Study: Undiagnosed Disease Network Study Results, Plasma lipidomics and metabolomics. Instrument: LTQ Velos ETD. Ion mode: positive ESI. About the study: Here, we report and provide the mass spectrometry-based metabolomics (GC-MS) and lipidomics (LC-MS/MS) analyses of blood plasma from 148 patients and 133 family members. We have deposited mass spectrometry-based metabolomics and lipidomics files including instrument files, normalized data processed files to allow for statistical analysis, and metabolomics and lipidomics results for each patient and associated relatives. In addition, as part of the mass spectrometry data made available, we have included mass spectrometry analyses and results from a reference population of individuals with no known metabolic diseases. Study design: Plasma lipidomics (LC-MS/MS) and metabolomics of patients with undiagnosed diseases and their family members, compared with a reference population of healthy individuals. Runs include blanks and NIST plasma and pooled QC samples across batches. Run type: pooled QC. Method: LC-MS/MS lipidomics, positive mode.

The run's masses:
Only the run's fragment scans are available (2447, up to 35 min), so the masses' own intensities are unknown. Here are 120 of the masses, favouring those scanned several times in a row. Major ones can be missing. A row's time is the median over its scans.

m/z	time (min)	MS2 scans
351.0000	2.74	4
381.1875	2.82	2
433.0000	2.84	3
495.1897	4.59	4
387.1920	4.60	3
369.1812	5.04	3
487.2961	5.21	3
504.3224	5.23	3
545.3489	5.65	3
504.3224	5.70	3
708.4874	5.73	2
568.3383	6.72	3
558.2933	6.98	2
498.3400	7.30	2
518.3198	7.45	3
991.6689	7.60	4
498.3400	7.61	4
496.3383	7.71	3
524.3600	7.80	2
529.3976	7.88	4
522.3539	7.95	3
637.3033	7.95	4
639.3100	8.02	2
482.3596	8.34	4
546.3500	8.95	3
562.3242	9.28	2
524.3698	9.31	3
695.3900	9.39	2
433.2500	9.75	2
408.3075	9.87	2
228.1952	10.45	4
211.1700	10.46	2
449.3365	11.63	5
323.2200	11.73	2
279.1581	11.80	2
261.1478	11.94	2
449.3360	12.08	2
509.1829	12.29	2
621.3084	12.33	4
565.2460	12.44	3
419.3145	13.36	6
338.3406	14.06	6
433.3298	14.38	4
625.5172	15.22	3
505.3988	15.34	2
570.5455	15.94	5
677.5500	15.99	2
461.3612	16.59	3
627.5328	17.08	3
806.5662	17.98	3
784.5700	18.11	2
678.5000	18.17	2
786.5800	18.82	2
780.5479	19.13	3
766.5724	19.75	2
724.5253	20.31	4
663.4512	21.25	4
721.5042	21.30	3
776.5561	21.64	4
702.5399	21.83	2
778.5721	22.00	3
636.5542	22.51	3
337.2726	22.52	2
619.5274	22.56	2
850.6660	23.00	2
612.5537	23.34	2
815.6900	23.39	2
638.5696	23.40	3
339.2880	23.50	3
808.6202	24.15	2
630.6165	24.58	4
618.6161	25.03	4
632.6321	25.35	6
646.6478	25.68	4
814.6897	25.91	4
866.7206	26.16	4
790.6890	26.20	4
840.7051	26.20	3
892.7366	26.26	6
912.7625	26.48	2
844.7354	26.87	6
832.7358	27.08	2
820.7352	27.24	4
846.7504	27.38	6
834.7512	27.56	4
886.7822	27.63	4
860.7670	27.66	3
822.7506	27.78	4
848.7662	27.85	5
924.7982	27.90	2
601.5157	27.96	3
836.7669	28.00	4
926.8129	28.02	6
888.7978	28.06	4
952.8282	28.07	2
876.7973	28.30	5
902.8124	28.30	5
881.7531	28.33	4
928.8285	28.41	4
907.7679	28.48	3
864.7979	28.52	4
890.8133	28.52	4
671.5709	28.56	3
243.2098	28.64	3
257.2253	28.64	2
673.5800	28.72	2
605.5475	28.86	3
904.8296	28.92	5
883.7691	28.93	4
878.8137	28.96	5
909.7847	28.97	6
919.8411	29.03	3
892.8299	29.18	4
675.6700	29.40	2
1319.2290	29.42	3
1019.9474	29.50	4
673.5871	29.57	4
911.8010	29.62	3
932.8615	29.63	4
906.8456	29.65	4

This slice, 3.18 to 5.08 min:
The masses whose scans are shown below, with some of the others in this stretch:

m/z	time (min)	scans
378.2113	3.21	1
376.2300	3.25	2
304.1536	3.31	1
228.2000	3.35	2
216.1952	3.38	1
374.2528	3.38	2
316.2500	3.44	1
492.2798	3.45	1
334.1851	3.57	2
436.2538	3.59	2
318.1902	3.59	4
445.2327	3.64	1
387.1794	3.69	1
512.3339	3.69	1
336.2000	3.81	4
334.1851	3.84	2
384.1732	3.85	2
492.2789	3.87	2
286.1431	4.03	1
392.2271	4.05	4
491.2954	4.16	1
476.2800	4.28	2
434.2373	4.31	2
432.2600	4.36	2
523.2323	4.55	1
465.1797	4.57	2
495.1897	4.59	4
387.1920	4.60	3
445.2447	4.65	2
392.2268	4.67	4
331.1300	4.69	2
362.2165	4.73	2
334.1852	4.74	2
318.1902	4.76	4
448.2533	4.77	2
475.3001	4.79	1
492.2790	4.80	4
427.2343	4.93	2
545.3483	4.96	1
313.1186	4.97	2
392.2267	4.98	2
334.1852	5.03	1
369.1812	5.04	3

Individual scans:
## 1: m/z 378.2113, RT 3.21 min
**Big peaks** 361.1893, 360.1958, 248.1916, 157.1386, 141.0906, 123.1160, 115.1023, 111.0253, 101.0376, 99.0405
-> By mass alone: 141.0906 C8H13O2+, 123.1160 C9H15+, 101.0376 C8H5+.

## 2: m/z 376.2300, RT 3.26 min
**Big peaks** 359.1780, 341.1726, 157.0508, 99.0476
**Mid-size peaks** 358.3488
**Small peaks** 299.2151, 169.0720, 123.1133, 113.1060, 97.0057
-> The ion is C18H34NO7+. This scan alone may not settle the call. Some main peaks are unassigned, so the spectrum may be mixed.

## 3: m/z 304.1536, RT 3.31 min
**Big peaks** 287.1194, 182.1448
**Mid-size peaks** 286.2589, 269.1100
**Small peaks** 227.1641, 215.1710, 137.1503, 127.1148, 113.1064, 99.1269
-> Best ion formula, uncertain: C17H22NO4+. This scan alone may not settle the call.

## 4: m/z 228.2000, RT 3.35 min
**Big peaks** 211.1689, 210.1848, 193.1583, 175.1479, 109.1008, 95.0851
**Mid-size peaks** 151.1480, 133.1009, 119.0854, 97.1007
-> No confident match or formula.

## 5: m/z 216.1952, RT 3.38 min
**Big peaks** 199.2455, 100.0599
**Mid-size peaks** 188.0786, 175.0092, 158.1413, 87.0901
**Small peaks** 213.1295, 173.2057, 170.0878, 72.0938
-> Best ion formula, uncertain: C12H26NO2+.

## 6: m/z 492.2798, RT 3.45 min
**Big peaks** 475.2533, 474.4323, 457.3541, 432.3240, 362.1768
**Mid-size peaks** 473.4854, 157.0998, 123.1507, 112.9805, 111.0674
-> Best ion formula, uncertain: C24H38N5O6+.

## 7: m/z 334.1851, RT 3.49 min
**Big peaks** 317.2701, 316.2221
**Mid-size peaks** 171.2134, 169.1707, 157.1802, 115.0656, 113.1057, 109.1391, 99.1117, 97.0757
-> The ion is C15H28NO7+. This scan alone may not settle the call. Some main peaks are unassigned, so the spectrum may be mixed.

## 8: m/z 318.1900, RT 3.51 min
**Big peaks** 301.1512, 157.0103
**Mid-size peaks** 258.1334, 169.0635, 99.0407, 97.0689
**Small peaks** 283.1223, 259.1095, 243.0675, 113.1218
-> The ion is C15H28NO6+. This scan alone may not settle the call.

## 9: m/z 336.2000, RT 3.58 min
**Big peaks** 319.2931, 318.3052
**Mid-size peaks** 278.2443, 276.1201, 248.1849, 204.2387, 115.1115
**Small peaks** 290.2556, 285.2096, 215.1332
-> Best ion formula, uncertain: C15H30NO7+. This scan alone may not settle the call.

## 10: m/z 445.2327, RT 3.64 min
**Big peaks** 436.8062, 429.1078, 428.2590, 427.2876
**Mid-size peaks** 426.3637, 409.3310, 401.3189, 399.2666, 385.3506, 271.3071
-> Best ion formula, uncertain: C24H33N2O6+. This scan alone may not settle the call. Some main peaks are unassigned, so the spectrum may be mixed.

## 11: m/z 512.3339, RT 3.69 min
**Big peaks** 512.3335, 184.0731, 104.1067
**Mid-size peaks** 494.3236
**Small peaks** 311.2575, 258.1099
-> A weak lead: LPC 16:0;O, C24H50NO8P, [M+H]+. (p = 0.99).
Peak formulas, by exact mass:
- 104.1067 C5H14NO+
- 184.0731 C5H15NO4P+
- 494.3236 C24H49NO7P+ (loss of H2O)
- 512.3335 precursor

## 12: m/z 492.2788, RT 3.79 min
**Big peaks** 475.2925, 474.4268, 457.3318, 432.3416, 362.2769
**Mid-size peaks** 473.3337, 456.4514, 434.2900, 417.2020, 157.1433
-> The ion is C23H42NO10+. This scan alone may not settle the call.

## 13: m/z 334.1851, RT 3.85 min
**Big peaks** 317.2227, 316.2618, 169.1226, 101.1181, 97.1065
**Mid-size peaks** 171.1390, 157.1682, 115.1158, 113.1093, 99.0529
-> The ion is C15H28NO7+. This scan alone may not settle the call. Some main peaks are unassigned, so the spectrum may be mixed.

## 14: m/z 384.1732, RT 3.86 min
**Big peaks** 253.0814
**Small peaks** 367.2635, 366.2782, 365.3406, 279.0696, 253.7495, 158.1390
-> The ion is C21H26N3O2S+. This scan alone may not settle the call.

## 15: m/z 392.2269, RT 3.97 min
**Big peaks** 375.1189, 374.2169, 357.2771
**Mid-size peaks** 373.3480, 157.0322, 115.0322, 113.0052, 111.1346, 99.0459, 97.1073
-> Best ion formula, uncertain: C18H34NO8+. This scan alone may not settle the call.

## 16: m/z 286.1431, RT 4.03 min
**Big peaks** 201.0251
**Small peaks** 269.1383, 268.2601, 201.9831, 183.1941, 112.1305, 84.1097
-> Best ion formula, uncertain: C17H20NO3+. This scan alone may not settle the call.

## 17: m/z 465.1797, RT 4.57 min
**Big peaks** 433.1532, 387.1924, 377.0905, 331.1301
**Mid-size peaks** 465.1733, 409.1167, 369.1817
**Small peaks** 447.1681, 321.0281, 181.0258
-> Losses from the precursor: CH4O to 433.1532, C4H8 to 409.1167. Ranked ion formulas (unconfirmed): C20H35O8P2+ 0.24.

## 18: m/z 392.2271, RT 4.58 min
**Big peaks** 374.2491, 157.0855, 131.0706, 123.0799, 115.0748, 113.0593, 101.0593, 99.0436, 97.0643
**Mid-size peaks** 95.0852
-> Best ion formula, uncertain: C18H34NO8+. (p = 0.64).
Peak formulas, by exact mass:
- 95.0852 C7H11+
- 97.0643 C6H9O+
- 99.0436 C5H7O2+
- 101.0593 C5H9O2+
- 113.0593 C6H9O2+
- 115.0748 C6H11O2+
- 123.0799 C8H11O+
- 131.0706 C6H11O3+
- 157.0855 C8H13O3+

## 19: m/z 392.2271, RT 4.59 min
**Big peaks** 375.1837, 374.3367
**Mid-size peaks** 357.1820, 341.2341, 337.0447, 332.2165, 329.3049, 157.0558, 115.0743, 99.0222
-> Best ion formula, uncertain: C18H34NO8+. This scan alone may not settle the call.

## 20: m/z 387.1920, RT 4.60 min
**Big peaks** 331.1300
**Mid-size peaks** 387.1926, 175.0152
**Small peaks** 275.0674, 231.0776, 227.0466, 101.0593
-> Losses from the precursor: C4H8 to 331.1300. Ranked ion formulas (unconfirmed): C19H32O6P+ 0.54; C24H28NaO3+ 0.09. If right, neutral C19H31O6P, [M+H]+. If C19H32O6P+: assigned ions: 331.1300 C15H24O6P+, 275.0674 C11H16O6P+, 231.0776 C10H16O4P+, 175.0152 C6H8O4P+.

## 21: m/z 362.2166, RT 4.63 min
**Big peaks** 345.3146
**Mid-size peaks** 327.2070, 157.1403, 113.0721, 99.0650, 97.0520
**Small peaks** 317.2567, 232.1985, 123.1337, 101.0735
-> The ion is C17H32NO7+. This scan alone may not settle the call.

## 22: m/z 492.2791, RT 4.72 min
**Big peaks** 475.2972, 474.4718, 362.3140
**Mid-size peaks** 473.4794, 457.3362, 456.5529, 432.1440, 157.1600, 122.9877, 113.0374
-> The ion is C23H42NO10+. This scan alone may not settle the call.

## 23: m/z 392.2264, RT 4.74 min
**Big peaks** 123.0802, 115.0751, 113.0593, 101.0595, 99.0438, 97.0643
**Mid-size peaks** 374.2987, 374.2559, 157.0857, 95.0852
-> Best ion formula, uncertain: C18H34NO8+. (p = 0.64).
Peak formulas, by exact mass:
- 95.0852 C7H11+
- 97.0643 C6H9O+
- 99.0438 C5H7O2+
- 101.0595 C5H9O2+
- 113.0593 C6H9O2+
- 115.0751 C6H11O2+
- 123.0802 C8H11O+
- 157.0857 C8H13O3+

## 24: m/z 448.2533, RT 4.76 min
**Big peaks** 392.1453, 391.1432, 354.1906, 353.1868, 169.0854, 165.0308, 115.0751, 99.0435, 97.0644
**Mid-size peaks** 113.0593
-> By mass alone: 115.0751 C6H11O2+, 113.0593 C6H9O2+, 97.0644 C6H9O+.

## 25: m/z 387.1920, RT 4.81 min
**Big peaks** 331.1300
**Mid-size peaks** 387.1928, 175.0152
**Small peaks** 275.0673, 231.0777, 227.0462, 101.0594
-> Losses from the precursor: C4H8 to 331.1300. Ranked ion formulas (unconfirmed): C19H32O6P+ 0.54; C24H28NaO3+ 0.08. If right, neutral C19H31O6P, [M+H]+. If C19H32O6P+: fragment formulas: 331.1300 C15H24O6P+, 275.0673 C11H16O6P+, 231.0777 C10H16O4P+, 175.0152 C6H8O4P+.

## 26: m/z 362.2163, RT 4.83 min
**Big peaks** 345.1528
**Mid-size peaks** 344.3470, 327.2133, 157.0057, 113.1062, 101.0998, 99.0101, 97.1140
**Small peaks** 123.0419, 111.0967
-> The ion is C17H32NO7+. This scan alone may not settle the call. Some main peaks are unassigned, so the spectrum may be mixed.

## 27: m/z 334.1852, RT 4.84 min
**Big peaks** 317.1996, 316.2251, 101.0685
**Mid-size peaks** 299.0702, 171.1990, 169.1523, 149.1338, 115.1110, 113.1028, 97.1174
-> The ion is C15H28NO7+. This scan alone may not settle the call.

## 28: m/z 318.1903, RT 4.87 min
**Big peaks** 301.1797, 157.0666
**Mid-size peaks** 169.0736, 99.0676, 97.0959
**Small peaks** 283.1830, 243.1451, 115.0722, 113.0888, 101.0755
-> The ion is C15H28NO6+. This scan alone may not settle the call. Some main peaks are unassigned, so the spectrum may be mixed.

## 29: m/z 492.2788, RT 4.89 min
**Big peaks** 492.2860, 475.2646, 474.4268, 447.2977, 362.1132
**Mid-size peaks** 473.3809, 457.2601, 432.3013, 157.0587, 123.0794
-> The ion is C23H42NO10+. This scan alone may not settle the call.

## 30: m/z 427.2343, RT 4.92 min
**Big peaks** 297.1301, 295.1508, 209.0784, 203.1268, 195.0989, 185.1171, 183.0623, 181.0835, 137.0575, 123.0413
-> No annotation.

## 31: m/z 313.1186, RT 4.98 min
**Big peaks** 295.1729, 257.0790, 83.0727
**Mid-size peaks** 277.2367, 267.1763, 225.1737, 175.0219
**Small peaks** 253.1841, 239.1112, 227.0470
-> Best ion formula, uncertain: C17H17N2O4+. May be an in-source fragment. (p = 0.55).
Peak formulas, by exact mass:
- 257.0790 C15H13O4+ (loss of C2H4N2)

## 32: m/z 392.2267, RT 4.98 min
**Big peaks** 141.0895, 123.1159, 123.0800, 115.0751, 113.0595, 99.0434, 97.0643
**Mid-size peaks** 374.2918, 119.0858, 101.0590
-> Best ion formula, uncertain: C18H34NO8+. (p = 0.76).
Peak formulas, by exact mass:
- 97.0643 C6H9O+
- 99.0434 C5H7O2+
- 101.0590 C5H9O2+
- 113.0595 C6H9O2+
- 115.0751 C6H11O2+
- 119.0858 C9H11+
- 123.0800 C8H11O+
- 123.1159 C9H15+

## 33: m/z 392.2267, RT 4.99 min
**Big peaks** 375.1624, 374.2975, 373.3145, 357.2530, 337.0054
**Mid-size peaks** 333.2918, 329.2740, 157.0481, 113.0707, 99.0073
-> Best ion formula, uncertain: C18H34NO8+. This scan alone may not settle the call.

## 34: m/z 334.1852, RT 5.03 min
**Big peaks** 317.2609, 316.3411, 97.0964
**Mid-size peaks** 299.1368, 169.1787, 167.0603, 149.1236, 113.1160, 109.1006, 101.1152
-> The ion is C15H28NO7+. This scan alone may not settle the call. Some main peaks are unassigned, so the spectrum may be mixed.

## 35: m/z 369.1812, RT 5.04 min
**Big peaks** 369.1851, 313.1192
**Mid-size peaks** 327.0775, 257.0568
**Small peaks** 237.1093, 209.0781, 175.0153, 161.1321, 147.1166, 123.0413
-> Best ion formula, uncertain: C21H25N2O4+. This scan alone may not settle the call.

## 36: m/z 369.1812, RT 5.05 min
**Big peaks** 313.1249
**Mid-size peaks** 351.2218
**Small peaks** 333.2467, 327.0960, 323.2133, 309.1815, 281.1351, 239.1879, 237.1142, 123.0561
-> Best ion formula, uncertain: C21H25N2O4+. This scan alone may not settle the call. Some main peaks are unassigned, so the spectrum may be mixed.

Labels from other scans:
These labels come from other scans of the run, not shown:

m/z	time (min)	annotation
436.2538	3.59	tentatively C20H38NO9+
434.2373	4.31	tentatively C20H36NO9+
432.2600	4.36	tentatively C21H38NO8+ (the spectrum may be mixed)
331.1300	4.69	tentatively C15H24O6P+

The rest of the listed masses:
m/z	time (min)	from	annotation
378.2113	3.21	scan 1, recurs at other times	unlabelled (perhaps background, or a peak's tail)
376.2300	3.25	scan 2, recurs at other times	probably C18H34NO7+ (the spectrum may be mixed) (perhaps background, or a peak's tail)
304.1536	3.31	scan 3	tentatively C17H22NO4+
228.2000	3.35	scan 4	unlabelled
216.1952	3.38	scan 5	tentatively C12H26NO2+
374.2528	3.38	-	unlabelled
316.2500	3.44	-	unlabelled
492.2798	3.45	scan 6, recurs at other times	tentatively C24H38N5O6+ (perhaps background, or a peak's tail)
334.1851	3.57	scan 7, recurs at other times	probably C15H28NO7+ (the spectrum may be mixed) (perhaps background, or a peak's tail)
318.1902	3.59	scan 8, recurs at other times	probably C15H28NO6+ (perhaps background, or a peak's tail)
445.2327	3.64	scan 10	tentatively C24H33N2O6+ (the spectrum may be mixed)
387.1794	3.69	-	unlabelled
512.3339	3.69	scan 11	tentatively LPC 16:0;O, C24H50NO8P [M+H]+
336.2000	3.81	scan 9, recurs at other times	tentatively C15H30NO7+ (perhaps background, or a peak's tail)
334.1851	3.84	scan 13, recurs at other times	probably C15H28NO7+ (the spectrum may be mixed) (perhaps background, or a peak's tail)
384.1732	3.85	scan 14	probably C21H26N3O2S+
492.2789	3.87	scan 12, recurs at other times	probably C23H42NO10+ (perhaps background, or a peak's tail)
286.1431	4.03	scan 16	tentatively C17H20NO3+
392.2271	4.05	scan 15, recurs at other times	tentatively C18H34NO8+ (perhaps background, or a peak's tail)
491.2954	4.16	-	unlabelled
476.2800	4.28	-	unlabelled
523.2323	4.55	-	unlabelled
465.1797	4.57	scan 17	unlabelled
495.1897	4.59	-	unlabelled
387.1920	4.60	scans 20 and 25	unlabelled
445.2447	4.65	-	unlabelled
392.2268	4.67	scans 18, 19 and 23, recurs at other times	tentatively C18H34NO8+ (perhaps background, or a peak's tail)
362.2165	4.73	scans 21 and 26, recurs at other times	probably C17H32NO7+ (perhaps background, or a peak's tail)
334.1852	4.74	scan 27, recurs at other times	probably C15H28NO7+ (perhaps background, or a peak's tail)
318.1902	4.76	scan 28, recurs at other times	probably C15H28NO6+ (the spectrum may be mixed) (perhaps background, or a peak's tail)
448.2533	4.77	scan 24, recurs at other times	unlabelled (perhaps background, or a peak's tail)
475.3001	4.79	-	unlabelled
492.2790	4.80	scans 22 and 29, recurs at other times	probably C23H42NO10+ (perhaps background, or a peak's tail)
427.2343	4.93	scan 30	unlabelled
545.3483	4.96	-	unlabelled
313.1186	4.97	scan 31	tentatively C17H17N2O4+
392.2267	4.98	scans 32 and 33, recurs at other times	tentatively C18H34NO8+ (perhaps background, or a peak's tail)
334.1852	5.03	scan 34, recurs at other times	probably C15H28NO7+ (the spectrum may be mixed) (perhaps background, or a peak's tail)
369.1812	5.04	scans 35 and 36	tentatively C21H25N2O4+